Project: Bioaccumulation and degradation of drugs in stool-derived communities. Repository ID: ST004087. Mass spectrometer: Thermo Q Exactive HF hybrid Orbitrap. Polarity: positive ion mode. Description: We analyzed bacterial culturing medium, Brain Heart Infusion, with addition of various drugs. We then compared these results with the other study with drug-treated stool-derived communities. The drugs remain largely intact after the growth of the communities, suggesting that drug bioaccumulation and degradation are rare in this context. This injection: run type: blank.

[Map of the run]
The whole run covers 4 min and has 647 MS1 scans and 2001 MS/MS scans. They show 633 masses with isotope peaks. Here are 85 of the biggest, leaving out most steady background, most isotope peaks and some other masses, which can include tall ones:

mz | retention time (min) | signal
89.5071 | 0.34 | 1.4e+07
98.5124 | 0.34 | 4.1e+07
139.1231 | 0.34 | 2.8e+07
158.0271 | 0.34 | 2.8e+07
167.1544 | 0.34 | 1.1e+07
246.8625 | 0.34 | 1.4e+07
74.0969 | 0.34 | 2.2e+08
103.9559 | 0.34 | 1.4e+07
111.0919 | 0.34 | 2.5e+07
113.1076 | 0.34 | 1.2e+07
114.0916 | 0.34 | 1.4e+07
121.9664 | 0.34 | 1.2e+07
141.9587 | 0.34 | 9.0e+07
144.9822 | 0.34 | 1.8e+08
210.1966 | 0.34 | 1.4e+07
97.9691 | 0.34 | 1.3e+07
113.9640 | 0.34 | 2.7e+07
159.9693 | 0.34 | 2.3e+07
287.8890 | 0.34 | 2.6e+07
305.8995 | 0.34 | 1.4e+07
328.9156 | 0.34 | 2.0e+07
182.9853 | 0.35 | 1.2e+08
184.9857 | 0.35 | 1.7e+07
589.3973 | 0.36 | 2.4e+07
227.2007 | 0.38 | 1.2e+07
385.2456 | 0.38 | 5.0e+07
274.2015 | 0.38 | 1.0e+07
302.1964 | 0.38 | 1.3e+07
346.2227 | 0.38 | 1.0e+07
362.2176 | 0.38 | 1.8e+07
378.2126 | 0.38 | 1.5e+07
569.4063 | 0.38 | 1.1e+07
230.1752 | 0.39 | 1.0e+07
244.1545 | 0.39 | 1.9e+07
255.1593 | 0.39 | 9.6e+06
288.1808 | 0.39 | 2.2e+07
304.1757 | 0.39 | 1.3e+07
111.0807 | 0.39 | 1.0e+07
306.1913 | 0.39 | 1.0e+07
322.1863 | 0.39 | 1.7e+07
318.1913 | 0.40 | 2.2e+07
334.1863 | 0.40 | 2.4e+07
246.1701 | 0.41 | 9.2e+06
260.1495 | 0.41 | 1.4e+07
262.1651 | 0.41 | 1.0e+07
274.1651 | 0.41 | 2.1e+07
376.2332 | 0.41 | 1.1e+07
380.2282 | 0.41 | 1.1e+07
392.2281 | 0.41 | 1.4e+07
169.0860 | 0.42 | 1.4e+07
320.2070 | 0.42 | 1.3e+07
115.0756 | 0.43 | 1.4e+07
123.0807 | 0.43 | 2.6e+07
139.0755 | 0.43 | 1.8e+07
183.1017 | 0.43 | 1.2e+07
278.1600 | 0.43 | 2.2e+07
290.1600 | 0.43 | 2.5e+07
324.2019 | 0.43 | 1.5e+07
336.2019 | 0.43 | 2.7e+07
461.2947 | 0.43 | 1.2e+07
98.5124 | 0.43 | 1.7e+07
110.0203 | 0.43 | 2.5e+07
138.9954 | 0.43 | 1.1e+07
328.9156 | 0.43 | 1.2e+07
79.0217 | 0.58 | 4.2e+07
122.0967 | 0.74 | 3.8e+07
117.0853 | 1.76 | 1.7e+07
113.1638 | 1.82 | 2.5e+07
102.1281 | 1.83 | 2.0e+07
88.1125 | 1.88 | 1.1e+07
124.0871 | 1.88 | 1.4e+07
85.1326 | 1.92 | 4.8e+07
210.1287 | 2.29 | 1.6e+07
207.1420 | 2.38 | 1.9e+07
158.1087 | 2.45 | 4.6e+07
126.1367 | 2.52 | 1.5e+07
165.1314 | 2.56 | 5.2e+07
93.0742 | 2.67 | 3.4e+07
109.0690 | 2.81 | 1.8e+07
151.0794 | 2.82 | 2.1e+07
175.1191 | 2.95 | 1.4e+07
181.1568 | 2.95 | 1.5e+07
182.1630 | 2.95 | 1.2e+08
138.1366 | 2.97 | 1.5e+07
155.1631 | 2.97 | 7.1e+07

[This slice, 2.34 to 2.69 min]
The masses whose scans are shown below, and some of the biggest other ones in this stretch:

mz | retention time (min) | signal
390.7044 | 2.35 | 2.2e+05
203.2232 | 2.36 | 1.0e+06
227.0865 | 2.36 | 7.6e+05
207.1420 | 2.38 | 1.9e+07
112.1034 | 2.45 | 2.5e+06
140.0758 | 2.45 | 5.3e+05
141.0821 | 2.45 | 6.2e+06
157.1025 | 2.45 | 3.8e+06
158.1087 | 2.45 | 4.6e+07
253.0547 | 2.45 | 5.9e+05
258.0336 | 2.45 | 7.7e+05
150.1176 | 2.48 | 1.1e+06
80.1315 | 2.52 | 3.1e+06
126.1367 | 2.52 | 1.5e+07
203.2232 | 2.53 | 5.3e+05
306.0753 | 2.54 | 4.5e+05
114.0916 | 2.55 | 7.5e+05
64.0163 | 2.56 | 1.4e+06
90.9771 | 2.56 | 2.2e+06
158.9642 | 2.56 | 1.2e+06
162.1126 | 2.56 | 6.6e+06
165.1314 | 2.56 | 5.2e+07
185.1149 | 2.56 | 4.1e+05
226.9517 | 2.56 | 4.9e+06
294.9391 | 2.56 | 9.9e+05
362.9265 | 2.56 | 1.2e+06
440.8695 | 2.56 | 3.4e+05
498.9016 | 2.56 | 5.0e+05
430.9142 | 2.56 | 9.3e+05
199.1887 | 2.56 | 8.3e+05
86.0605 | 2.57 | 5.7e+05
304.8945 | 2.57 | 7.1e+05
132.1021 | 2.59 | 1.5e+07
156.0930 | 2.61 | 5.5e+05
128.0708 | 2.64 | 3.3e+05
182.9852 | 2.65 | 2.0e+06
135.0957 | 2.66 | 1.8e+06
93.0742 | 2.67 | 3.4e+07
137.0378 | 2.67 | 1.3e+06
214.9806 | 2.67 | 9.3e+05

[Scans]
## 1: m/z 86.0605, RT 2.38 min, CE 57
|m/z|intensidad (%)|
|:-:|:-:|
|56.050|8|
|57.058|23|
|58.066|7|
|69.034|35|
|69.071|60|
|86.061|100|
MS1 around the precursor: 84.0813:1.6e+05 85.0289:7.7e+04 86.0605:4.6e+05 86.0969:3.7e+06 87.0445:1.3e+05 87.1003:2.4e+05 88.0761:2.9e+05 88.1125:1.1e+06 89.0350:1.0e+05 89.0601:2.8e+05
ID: Ion C4H8NO+, likely [M+H]+ of C4H7NO; structure open. The spectrum may be mixed.
Possible structures (probability):
- 0.12 2-Pyrrolidinone, OC1=NCCC1 as [M+H]+
- 0.04 gamma-Aminobutyric acid, NCCCC(=O)O as [M+H-H2O]+
- 0.84 none of these
Peaks:
- 56.050: C3H6N+ (CH2O lost)
- 58.066: C3H8N+ (CO lost)
- 69.034: C4H5O+ (NH3 lost)
- 86.061: precursor

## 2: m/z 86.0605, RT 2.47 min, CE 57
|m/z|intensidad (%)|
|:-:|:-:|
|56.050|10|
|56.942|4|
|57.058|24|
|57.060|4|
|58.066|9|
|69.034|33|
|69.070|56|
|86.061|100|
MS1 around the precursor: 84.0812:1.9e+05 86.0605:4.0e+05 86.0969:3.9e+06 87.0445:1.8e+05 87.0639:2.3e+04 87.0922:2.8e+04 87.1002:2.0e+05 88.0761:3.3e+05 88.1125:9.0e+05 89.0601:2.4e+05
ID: Ion C4H8NO+, likely [M+H]+ of C4H7NO; structure open. The spectrum may be mixed.
Possible structures (probability):
- 0.12 2-Pyrrolidinone, OC1=NCCC1 as [M+H]+
- 0.04 gamma-Aminobutyric acid, NCCCC(=O)O as [M+H-H2O]+
- 0.84 none of these
Peaks:
- 56.050: C3H6N+ (CH2O lost)
- 58.066: C3H8N+ (CO lost)
- 69.034: C4H5O+ (NH3 lost)
- 86.061: precursor

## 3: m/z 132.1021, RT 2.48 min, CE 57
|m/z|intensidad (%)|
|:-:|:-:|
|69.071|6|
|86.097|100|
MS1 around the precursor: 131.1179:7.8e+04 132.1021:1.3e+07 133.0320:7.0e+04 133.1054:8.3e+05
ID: Ion C6H14NO2+, likely [M+H]+ of C6H13NO2; structure open. Class: Carboxylic acids and derivatives.
Peaks:
- 69.071: C5H9+ (CH5NO2 lost)
- 86.097: C5H12N+ (CH2O2 lost)

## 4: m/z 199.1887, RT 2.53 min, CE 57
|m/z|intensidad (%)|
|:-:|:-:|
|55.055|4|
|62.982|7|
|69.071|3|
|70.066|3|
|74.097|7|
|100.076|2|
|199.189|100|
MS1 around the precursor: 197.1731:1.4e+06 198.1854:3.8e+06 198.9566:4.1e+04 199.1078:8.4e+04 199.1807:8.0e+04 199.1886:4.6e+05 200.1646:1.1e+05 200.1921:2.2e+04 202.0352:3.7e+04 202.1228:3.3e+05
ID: [M+H]+ of C12H23NO; best candidate, uncertain: Azacyclotridecan-2-one, O=C1CCCCCCCCCCCN1. The selected precursor is its M+1 isotope peak.

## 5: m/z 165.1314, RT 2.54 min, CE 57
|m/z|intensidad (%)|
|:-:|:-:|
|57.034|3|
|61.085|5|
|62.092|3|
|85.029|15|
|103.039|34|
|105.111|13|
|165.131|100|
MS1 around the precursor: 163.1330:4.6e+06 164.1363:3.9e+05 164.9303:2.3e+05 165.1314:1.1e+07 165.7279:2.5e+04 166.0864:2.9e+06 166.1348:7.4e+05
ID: Mass differences fit C2H4O2 to 105.111.

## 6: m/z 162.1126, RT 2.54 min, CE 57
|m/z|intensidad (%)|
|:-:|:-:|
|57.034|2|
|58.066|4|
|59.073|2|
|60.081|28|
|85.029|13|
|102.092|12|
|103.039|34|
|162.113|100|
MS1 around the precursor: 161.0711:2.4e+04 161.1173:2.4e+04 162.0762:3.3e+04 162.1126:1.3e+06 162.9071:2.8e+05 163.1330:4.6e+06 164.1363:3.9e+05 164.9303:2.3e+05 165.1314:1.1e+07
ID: Composition C7H16NO3+; not identified further. Class: Organonitrogen compounds.
Peaks:
- 57.034: C3H5O+
- 58.066: C3H8N+
- 60.081: C3H10N+
- 85.029: C4H5O2+
- 102.092: C5H12NO+ (C2H4O2 lost)
- 103.039: C4H7O3+ (C3H9N lost)
- 162.113: precursor

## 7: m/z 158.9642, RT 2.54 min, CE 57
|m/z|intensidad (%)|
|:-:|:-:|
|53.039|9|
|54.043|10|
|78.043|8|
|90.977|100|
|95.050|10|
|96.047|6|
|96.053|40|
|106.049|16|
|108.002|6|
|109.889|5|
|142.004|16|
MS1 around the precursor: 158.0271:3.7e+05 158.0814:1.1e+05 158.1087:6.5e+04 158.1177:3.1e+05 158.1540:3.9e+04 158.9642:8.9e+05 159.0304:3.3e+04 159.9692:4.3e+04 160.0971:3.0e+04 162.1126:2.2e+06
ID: Unassigned.

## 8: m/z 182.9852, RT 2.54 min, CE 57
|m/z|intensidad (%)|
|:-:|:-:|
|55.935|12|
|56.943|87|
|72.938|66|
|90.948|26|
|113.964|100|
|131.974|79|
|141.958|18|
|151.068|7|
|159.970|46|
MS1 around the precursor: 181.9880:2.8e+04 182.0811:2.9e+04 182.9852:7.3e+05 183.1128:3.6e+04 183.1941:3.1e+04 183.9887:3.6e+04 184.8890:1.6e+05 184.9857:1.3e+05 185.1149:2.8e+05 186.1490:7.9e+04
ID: Reads as inorganic or metal-containing ion.

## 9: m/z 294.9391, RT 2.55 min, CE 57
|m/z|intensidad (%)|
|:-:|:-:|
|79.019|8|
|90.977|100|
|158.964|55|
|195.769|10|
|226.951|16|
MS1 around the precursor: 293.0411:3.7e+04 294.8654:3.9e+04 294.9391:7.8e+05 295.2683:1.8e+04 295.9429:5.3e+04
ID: Reads as salt cluster ion.

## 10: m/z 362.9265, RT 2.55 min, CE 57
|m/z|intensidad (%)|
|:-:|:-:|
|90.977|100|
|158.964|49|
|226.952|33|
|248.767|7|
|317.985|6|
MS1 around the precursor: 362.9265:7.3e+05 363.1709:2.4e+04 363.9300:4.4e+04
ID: Reads as salt cluster ion.

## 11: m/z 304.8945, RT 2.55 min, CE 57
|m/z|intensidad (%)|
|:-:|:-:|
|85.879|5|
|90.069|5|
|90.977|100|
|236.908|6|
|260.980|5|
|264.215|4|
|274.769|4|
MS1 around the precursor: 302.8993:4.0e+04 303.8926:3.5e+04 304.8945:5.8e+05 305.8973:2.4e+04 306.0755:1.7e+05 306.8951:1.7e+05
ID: Reads as inorganic or metal-containing ion.

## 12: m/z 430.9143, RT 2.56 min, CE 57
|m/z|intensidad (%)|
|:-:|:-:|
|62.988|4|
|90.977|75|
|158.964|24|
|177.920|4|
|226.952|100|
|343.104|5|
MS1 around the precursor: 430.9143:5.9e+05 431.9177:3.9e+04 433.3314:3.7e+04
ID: Reads as salt cluster ion.

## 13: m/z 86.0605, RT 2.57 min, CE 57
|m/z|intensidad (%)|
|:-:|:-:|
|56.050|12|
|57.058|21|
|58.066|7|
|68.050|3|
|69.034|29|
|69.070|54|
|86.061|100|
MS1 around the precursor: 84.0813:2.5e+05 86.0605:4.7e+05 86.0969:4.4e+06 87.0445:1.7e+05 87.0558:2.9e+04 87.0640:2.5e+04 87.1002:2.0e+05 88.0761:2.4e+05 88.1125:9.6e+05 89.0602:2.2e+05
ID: Ion C4H8NO+, likely [M+H]+ of C4H7NO; structure open. The spectrum may be mixed.
Possible structures (probability):
- 0.12 2-Pyrrolidinone, OC1=NCCC1 as [M+H]+
- 0.04 gamma-Aminobutyric acid, NCCCC(=O)O as [M+H-H2O]+
- 0.84 none of these
Peaks:
- 56.050: C3H6N+ (CH2O lost)
- 58.066: C3H8N+ (CO lost)
- 68.050: C4H6N+ (H2O lost)
- 69.034: C4H5O+ (NH3 lost)
- 86.061: precursor

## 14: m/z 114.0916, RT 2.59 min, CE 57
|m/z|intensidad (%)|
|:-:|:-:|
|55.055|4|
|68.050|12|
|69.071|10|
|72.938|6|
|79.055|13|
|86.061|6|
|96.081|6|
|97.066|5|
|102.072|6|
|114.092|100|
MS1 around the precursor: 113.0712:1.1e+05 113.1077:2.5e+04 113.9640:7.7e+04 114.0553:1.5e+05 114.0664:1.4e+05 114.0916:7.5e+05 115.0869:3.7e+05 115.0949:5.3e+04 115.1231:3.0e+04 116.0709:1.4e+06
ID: [M+H]+ of C6H11NO; best candidate, uncertain: Caprolactam, OC1=NCCCCC1.
Possible structures for C6H11NO [M+H]+ (probability):
- 0.63 Caprolactam, OC1=NCCCCC1
- 0.03 Cyclohexanone oxime, ON=C1CCCCC1
- 0.34 none of these
Peaks:
- 55.055: C4H7+ (C2H5NO lost)
- 68.050: C4H6N+ (C2H6O lost)
- 69.071: C5H9+ (CH3NO lost)
- 79.055: C6H7+ (H2O + NH3 lost)
- 86.061: C4H8NO+ (C2H4 lost)
- 96.081: C6H10N+ (H2O lost)
- 97.066: C6H9O+ (NH3 lost)
- 114.092: precursor

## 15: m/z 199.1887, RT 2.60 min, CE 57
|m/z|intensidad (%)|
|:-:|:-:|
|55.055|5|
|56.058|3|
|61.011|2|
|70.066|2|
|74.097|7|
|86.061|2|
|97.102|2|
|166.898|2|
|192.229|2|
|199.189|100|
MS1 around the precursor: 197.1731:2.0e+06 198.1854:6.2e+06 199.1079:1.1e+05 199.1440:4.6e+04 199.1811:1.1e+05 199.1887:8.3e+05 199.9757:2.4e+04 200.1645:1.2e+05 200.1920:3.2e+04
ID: [M+H]+ of C12H23NO; best candidate, uncertain: Azacyclotridecan-2-one, O=C1CCCCCCCCCCCN1. The selected precursor is its M+1 isotope peak.

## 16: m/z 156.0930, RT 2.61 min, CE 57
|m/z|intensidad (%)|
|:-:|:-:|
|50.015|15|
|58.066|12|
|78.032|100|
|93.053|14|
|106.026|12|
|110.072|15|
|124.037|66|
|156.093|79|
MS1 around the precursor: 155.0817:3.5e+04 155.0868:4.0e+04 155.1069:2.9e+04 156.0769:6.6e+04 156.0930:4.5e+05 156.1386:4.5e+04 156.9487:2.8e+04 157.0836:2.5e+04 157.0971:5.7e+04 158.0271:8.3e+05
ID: Unknown.

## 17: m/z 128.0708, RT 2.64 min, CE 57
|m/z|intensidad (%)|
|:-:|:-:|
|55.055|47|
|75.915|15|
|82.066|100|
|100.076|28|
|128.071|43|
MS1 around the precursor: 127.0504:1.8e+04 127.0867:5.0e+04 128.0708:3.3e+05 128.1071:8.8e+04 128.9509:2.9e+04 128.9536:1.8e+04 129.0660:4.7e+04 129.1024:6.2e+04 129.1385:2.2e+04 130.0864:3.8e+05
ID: Composition C6H10NO2+; not identified further.
Possible structures (probability):
- 0.31 O=C(O)C1=NCCCC1 as [M+H]+
- 0.07 Isoguvacine, O=C(O)C1=CCNCC1 as [M+H]+
- 0.04 O=C(O)C1CCC(O)CN1 as [M+H-H2O]+
- 0.04 4-Methylene-proline, C=C1CNC(C(=O)O)C1 as [M+H]+
- 0.54 none of these
Peaks:
- 55.055: C4H7+ (C2H3NO2 lost)
- 82.066: C5H8N+ (CH2O2 lost)
- 100.076: C5H10NO+ (CO lost)
- 128.071: precursor

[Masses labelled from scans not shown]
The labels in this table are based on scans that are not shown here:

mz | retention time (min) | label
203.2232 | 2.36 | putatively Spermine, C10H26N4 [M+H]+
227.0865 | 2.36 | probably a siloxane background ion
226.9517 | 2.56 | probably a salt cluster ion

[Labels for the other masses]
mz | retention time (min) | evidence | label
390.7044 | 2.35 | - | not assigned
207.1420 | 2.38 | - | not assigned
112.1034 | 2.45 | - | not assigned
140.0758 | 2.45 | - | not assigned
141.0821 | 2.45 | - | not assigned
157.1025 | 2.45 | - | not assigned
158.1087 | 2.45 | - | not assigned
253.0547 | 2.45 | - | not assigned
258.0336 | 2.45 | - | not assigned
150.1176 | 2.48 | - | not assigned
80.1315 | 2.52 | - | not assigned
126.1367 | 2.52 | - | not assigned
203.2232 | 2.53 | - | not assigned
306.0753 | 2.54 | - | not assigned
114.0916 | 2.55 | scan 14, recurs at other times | tentatively Caprolactam, C6H11NO [M+H]+, usually a lab contaminant (perhaps background, or a peak's tail)
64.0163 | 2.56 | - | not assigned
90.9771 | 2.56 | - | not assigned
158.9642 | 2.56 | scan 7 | not assigned
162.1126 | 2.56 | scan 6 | C7H16NO3+
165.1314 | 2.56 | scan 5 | not assigned
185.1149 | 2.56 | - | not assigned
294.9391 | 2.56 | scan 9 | probably a salt cluster ion
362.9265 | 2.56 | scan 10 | probably a salt cluster ion
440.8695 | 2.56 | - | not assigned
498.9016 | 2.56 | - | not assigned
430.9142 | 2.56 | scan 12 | probably a salt cluster ion
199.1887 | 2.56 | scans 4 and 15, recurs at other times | perhaps an isotope peak of C12H24NO+ (perhaps background, or a peak's tail)
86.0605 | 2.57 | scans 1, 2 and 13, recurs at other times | probably C4H7NO [M+H]+ (the spectrum may be mixed) (perhaps background, or a peak's tail)
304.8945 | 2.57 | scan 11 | probably an inorganic or metal-containing ion
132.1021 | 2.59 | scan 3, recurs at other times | probably C6H13NO2 [M+H]+ (perhaps background, or a peak's tail)
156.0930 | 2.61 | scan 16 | not assigned
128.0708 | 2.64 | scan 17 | C6H10NO2+
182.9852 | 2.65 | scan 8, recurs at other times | probably an inorganic or metal-containing ion (perhaps background, or a peak's tail)
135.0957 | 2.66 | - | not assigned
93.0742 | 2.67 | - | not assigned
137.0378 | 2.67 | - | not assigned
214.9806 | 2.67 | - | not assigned